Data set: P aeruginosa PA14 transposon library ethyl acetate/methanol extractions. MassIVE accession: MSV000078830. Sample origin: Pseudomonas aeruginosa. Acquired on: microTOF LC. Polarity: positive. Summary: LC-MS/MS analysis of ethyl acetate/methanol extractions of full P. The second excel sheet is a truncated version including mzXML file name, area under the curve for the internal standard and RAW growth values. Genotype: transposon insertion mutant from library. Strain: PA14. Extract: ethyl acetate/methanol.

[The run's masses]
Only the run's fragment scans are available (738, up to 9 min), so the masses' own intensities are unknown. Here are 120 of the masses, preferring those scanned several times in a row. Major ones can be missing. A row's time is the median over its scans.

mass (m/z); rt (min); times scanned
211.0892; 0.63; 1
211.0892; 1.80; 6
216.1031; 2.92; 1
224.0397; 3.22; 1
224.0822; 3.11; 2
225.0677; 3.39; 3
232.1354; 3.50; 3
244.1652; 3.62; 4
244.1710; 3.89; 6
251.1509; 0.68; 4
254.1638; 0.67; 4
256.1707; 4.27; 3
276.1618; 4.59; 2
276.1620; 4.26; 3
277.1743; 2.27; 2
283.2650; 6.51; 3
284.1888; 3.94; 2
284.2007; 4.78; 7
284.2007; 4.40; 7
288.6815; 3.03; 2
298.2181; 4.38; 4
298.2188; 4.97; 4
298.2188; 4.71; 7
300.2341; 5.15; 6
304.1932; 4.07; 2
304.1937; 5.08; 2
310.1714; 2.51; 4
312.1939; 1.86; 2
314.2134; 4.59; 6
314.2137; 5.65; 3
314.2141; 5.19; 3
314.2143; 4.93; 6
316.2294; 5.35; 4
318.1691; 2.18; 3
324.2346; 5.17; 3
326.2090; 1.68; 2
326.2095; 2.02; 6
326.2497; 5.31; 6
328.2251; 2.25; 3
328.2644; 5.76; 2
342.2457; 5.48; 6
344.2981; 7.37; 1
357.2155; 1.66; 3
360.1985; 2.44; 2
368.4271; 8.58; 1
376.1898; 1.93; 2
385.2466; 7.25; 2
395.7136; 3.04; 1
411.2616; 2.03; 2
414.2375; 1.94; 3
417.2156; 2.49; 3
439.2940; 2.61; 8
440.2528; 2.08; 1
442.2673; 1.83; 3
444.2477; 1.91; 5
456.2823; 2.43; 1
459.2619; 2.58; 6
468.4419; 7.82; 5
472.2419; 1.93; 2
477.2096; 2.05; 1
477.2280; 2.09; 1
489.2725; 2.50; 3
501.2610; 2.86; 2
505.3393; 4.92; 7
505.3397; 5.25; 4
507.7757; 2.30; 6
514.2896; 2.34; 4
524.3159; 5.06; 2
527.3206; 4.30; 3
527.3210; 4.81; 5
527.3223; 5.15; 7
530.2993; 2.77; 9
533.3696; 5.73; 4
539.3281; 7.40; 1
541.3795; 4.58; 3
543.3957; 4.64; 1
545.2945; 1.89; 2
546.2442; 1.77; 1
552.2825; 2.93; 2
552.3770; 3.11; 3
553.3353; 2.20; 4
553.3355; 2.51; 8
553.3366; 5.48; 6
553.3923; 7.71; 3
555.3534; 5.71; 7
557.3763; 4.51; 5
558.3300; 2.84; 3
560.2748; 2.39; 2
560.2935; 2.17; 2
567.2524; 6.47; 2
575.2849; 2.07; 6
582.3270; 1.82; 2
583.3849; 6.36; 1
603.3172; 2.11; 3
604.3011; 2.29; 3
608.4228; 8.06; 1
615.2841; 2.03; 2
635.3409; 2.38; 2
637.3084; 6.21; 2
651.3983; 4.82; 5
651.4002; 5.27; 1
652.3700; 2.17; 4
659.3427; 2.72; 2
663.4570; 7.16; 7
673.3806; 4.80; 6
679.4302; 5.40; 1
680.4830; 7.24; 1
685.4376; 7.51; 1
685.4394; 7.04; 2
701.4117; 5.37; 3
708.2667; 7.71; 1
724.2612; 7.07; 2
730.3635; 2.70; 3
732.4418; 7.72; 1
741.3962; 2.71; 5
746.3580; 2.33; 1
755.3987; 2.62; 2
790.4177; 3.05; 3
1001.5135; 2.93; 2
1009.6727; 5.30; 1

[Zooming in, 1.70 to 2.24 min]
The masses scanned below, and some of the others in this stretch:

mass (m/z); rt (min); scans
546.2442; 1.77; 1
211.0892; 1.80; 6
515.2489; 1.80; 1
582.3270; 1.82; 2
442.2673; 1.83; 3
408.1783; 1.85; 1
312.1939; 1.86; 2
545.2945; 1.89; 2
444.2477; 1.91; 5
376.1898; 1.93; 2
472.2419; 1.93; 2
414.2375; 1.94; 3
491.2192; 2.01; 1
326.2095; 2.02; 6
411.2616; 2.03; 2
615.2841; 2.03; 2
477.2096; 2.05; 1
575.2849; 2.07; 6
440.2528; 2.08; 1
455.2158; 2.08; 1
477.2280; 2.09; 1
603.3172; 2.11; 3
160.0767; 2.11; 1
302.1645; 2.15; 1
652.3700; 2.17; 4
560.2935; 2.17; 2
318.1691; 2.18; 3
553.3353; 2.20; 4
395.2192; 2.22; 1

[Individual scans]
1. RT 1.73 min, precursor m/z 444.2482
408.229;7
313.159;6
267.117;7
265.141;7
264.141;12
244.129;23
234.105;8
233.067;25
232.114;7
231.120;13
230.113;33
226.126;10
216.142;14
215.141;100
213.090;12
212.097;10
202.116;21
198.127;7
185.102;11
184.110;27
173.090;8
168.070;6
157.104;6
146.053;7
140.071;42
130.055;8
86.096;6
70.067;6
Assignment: C19H34N5O7+; most likely C19H33N5O7 as [M+H]+. No structure assigned. A better scan would help confirm this. Estimated probability 0.87.

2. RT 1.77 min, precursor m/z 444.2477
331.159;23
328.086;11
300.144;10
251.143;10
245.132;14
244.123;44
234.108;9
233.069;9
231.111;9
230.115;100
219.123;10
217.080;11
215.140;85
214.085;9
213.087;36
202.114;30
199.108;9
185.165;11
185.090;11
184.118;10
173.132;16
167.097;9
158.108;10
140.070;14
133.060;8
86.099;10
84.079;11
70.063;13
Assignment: C19H34N5O7+; most likely C19H33N5O7 as [M+H]+. No structure assigned. A better scan would help confirm this. Estimated probability 0.78.
Possible structures for C19H33N5O7 [M+H]+ (probability):
- 0.10 CC(C)C(NC(=O)C1CCCN1C(=O)C(NC(=O)C(N)CCC(N)=O)C(C)O)C(=O)O (in silico)
- 0.90 not listed

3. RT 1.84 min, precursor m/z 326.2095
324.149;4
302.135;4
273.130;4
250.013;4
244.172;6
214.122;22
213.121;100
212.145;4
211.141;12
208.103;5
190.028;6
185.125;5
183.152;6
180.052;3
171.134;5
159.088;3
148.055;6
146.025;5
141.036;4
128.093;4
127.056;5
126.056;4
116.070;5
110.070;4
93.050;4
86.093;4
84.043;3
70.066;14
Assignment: Assigned product ions: 213.121 C10H17N2O3+, 70.066 C4H8N+. [M+H]+ of C16H27N3O4; a weak lead is Ile-Pro-Pro, CCC(C)C(N)C(=O)N1CCCC1C(=O)N1CCCC1C(=O)O or something close to it. Estimated probability 0.51. Class: Polypeptides.
Possible structures for C16H27N3O4 [M+H]+ (probability):
- 0.34 Ile-Pro-Pro, CCC(C)C(N)C(=O)N1CCCC1C(=O)N1CCCC1C(=O)O
- 0.30 Leu-Pro-Pro, CC(C)CC(N)C(=O)N1CCCC1C(=O)N1CCCC1C(=O)O
- 0.36 not listed

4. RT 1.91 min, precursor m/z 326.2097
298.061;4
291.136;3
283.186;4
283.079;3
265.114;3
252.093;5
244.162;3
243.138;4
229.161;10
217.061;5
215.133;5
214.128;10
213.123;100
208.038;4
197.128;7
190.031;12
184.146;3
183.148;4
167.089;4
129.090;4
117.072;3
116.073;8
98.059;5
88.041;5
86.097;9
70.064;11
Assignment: Fragment formulas: 213.123 C10H17N2O3+, 197.128 C10H17N2O2+, 98.059 C5H8NO+, 88.041 C3H6NO2+, 86.097 C5H12N+, 70.064 C4H8N+. Tentative composition C16H28N3O4+. Estimated probability 0.58.
Possible structures for C16H27N3O4 [M+H]+ (probability):
- 0.33 Ile-Pro-Pro, CCC(C)C(N)C(=O)N1CCCC1C(=O)N1CCCC1C(=O)O
- 0.20 Leu-Pro-Pro, CC(C)CC(N)C(=O)N1CCCC1C(=O)N1CCCC1C(=O)O
- 0.47 not listed

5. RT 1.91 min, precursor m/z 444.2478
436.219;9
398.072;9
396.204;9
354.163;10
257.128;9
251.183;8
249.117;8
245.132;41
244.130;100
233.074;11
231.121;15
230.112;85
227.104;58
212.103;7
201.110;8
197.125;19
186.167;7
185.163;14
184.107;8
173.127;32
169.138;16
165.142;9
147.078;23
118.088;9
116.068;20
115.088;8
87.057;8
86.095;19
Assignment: C19H34N5O7+; most likely C19H33N5O7 as [M+H]+. No structure assigned. A better scan would help confirm this. Estimated probability 0.78.
Possible structures for C19H33N5O7 [M+H]+ (probability):
- 0.06 CC(C)C(NC(=O)C(N)C(C)O)C(=O)N1CCCC1C(=O)NC(CCC(N)=O)C(=O)O (in silico)
- 0.04 CCC(C)C(NC(=O)C(N)CO)C(=O)N1CCCC1C(=O)NC(CCC(N)=O)C(=O)O (in silico)
- 0.90 not listed

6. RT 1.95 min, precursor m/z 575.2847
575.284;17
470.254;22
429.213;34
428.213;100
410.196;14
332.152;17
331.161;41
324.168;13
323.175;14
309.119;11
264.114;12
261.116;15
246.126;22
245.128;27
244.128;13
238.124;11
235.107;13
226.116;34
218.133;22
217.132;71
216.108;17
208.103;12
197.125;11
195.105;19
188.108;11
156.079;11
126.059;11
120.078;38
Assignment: [M+H]+ of C27H38N6O8; a weak lead is NC(=O)CCC(NC(=O)C1CCCN1C(=O)C1CCCN1C(=O)C(N)Cc1ccccc1)C(=O)NC(CO)C(=O)O or something close to it. Estimated probability 0.65. Class: Polypeptides. A better scan would help confirm this.

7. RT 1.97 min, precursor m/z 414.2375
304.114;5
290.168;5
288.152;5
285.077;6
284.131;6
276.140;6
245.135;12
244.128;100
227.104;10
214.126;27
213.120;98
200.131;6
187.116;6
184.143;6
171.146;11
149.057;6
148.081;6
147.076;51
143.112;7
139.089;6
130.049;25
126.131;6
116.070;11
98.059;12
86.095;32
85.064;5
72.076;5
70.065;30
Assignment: C18H32N5O6+; most likely C18H31N5O6 as [M+H]+. No structure assigned. Estimated probability 0.82. Class: Polypeptides. A better scan would help confirm this.

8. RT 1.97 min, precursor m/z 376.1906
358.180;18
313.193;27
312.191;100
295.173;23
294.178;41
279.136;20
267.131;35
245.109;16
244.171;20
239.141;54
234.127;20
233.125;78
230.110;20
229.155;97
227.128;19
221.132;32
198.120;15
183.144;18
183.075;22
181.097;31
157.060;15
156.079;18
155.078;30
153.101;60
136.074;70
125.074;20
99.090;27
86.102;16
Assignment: Neutral losses: H2O to 358.180. Tentative composition C16H30N3O5S+. Estimated probability 0.58.

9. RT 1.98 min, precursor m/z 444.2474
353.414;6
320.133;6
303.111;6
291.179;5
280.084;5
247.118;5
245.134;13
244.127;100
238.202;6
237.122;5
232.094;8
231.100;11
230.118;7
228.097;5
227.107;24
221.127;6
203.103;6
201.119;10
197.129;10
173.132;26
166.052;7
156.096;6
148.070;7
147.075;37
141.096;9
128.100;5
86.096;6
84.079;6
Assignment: C19H34N5O7+; most likely C19H33N5O7 as [M+H]+. No structure assigned. A better scan would help confirm this. Estimated probability 0.88.
Possible structures for C19H33N5O7 [M+H]+ (probability):
- 0.06 CC(C)C(NC(=O)C(N)C(C)O)C(=O)N1CCCC1C(=O)NC(CCC(N)=O)C(=O)O (in silico)
- 0.04 CCC(C)C(NC(=O)C(N)CO)C(=O)N1CCCC1C(=O)NC(CCC(N)=O)C(=O)O (in silico)
- 0.90 not listed

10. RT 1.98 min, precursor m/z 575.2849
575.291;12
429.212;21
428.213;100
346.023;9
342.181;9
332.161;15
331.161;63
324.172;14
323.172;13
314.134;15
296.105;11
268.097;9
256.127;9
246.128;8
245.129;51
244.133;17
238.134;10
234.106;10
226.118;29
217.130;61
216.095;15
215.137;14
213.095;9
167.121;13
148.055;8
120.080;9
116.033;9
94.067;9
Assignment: [M+H]+ of C27H38N6O8; a weak lead is NC(=O)CCC(NC(=O)C1CCCN1C(=O)C1CCCN1C(=O)C(N)Cc1ccccc1)C(=O)NC(CO)C(=O)O or something close to it. Estimated probability 0.63. Class: Polypeptides. A better scan would help confirm this.

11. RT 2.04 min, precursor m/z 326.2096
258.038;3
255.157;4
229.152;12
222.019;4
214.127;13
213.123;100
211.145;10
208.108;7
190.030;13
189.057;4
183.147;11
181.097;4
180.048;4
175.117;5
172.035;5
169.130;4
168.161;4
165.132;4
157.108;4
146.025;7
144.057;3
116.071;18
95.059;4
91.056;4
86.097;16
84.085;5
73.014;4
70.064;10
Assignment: Fragments: 229.152 C11H21N2O3+, 213.123 C10H17N2O3+, 116.071 C5H10NO2+, 86.097 C5H12N+. Tentative composition C16H28N3O4+. Estimated probability 0.61.
Possible structures for C16H27N3O4 [M+H]+ (probability):
- 0.31 Ile-Pro-Pro, CCC(C)C(N)C(=O)N1CCCC1C(=O)N1CCCC1C(=O)O
- 0.21 Leu-Pro-Pro, CC(C)CC(N)C(=O)N1CCCC1C(=O)N1CCCC1C(=O)O
- 0.48 not listed

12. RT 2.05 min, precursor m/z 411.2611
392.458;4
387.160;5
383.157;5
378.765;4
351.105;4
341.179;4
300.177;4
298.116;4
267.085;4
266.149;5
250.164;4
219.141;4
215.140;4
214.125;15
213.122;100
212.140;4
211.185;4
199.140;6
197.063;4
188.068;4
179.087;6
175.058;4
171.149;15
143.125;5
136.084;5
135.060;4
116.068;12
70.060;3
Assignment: [M+H]+ of C20H34N4O5; a weak lead is CC(C)C(N)C(=O)NC(C(=O)N1CCCC1C(=O)N1CCCC1C(=O)O)C(C)C or something close to it. Estimated probability 0.63. Class: Polypeptides. A better scan would help confirm this.

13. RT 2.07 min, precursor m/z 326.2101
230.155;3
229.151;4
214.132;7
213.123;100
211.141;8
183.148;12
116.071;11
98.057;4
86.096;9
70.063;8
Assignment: Fragments: 213.123 C10H17N2O3+, 183.148 C10H19N2O+. [M+H]+ of C16H27N3O4; a weak lead is Ile-Pro-Pro, CCC(C)C(N)C(=O)N1CCCC1C(=O)N1CCCC1C(=O)O or something close to it. Estimated probability 0.51. Class: Polypeptides.
Possible structures for C16H27N3O4 [M+H]+ (probability):
- 0.32 Ile-Pro-Pro, CCC(C)C(N)C(=O)N1CCCC1C(=O)N1CCCC1C(=O)O
- 0.26 Leu-Pro-Pro, CC(C)CC(N)C(=O)N1CCCC1C(=O)N1CCCC1C(=O)O
- 0.42 not listed

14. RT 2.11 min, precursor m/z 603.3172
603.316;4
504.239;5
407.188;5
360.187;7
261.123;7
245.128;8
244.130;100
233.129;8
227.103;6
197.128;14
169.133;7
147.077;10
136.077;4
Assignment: Assigned product ions: 245.128 C14H17N2O2+, 244.130 C10H18N3O4+, 197.128 C10H17N2O2+, 147.077 C5H11N2O3+. [M+H]+ of C29H42N6O8; probably CC(C)C(N)C(=O)N1CCCC1C(=O)NC(Cc1ccc(O)cc1)C(=O)N1CCCC1C(=O)NC(CCC(N)=O)C(=O)O or a near isomer. Estimated probability 0.77. Class: Polypeptides.

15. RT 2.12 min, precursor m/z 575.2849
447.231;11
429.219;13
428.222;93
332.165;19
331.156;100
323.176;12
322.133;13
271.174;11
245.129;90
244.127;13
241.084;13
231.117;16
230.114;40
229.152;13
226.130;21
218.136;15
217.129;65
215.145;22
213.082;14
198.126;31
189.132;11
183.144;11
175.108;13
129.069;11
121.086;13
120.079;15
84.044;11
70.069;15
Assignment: [M+H]+ of C27H38N6O8; a weak lead is NC(=O)CCC(NC(=O)C1CCCN1C(=O)C1CCCN1C(=O)C(N)Cc1ccccc1)C(=O)NC(CO)C(=O)O or something close to it. Estimated probability 0.68. Class: Polypeptides. A better scan would help confirm this.

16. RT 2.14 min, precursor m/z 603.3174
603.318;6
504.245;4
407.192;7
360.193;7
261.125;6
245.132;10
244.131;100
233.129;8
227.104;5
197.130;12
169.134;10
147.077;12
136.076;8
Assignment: Assigned ions: 169.134 C9H17N2O+, 147.077 C5H11N2O3+. [M+H]+ of C29H42N6O8; probably CC(C)C(N)C(=O)N1CCCC1C(=O)NC(Cc1ccc(O)cc1)C(=O)N1CCCC1C(=O)NC(CCC(N)=O)C(=O)O or a near isomer. Estimated probability 0.78. Class: Polypeptides.

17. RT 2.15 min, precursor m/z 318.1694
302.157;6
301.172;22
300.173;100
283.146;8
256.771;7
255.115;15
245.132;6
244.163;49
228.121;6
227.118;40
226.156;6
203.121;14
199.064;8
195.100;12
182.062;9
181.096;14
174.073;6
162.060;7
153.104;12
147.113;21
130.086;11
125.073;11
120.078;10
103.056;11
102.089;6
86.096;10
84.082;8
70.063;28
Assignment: Tentative composition C18H24NO4+. A better scan would help confirm this. Much of the strong signal is not assigned to this ion.

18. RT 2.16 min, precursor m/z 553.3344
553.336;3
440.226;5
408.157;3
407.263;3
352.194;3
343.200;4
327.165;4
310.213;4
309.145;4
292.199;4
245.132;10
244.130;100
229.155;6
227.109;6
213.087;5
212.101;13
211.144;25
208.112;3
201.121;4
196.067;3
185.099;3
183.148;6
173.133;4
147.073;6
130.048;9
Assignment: Peaks explained: 229.155 C11H21N2O3+, 211.144 C11H19N2O2+. [M+H]+ of C26H44N6O7; a weak lead is CC(C)CC(N)C(=O)N1CCCC1C(=O)NC(C(=O)N1CCCC1C(=O)NC(CCC(N)=O)C(=O)O)C(C)C or something close to it. Estimated probability 0.51.
Possible structures for C26H44N6O7 [M+H]+ (probability):
- 0.43 CC(C)CC(N)C(=O)N1CCCC1C(=O)NC(C(=O)N1CCCC1C(=O)NC(CCC(N)=O)C(=O)O)C(C)C
- 0.07 CCC(C)C(N)C(=O)N1CCCC1C(=O)NC(C(=O)N1CCCC1C(=O)NC(CCC(N)=O)C(=O)O)C(C)C (in silico)
- 0.50 not listed

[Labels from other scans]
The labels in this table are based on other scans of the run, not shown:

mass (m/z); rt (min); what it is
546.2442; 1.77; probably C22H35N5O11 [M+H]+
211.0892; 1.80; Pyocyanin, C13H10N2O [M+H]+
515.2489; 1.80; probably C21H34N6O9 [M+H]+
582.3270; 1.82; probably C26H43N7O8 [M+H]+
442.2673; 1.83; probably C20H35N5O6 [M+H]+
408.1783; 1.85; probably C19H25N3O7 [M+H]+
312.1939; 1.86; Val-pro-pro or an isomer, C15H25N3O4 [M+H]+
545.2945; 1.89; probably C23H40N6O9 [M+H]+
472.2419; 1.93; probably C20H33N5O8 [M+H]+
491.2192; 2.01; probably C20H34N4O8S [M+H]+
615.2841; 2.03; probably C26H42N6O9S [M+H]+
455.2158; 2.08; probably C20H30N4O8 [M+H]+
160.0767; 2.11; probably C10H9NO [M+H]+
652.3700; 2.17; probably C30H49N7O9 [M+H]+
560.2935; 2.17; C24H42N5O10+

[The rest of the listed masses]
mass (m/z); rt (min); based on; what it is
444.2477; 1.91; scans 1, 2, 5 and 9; probably C19H33N5O7 [M+H]+
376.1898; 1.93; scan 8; tentatively C16H30N3O5S+
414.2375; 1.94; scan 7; probably C18H31N5O6 [M+H]+
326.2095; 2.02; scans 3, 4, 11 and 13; tentatively Ile-Pro-Pro or an isomer, C16H27N3O4 [M+H]+
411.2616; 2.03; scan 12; tentatively CC(C)C(N)C(=O)NC(C(=O)N1CCCC1C(=O)N1CCCC1C(=O)O)C(C)C or an isomer, C20H34N4O5 [M+H]+
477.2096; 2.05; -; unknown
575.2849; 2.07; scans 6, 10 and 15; tentatively NC(=O)CCC(NC(=O)C1CCCN1C(=O)C1CCCN1C(=O)C(N)Cc1ccccc1)C(=O)NC(CO)C(=O)O or an isomer, C27H38N6O8 [M+H]+
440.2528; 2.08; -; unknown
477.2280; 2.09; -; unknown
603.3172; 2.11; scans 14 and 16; likely CC(C)C(N)C(=O)N1CCCC1C(=O)NC(Cc1ccc(O)cc1)C(=O)N1CCCC1C(=O)NC(CCC(N)=O)C(=O)O or an isomer, C29H42N6O8 [M+H]+
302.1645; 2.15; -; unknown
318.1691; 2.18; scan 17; tentatively C18H24NO4+ (the spectrum may be mixed)
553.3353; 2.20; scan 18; tentatively CC(C)CC(N)C(=O)N1CCCC1C(=O)NC(C(=O)N1CCCC1C(=O)NC(CCC(N)=O)C(=O)O)C(C)C or an isomer, C26H44N6O7 [M+H]+
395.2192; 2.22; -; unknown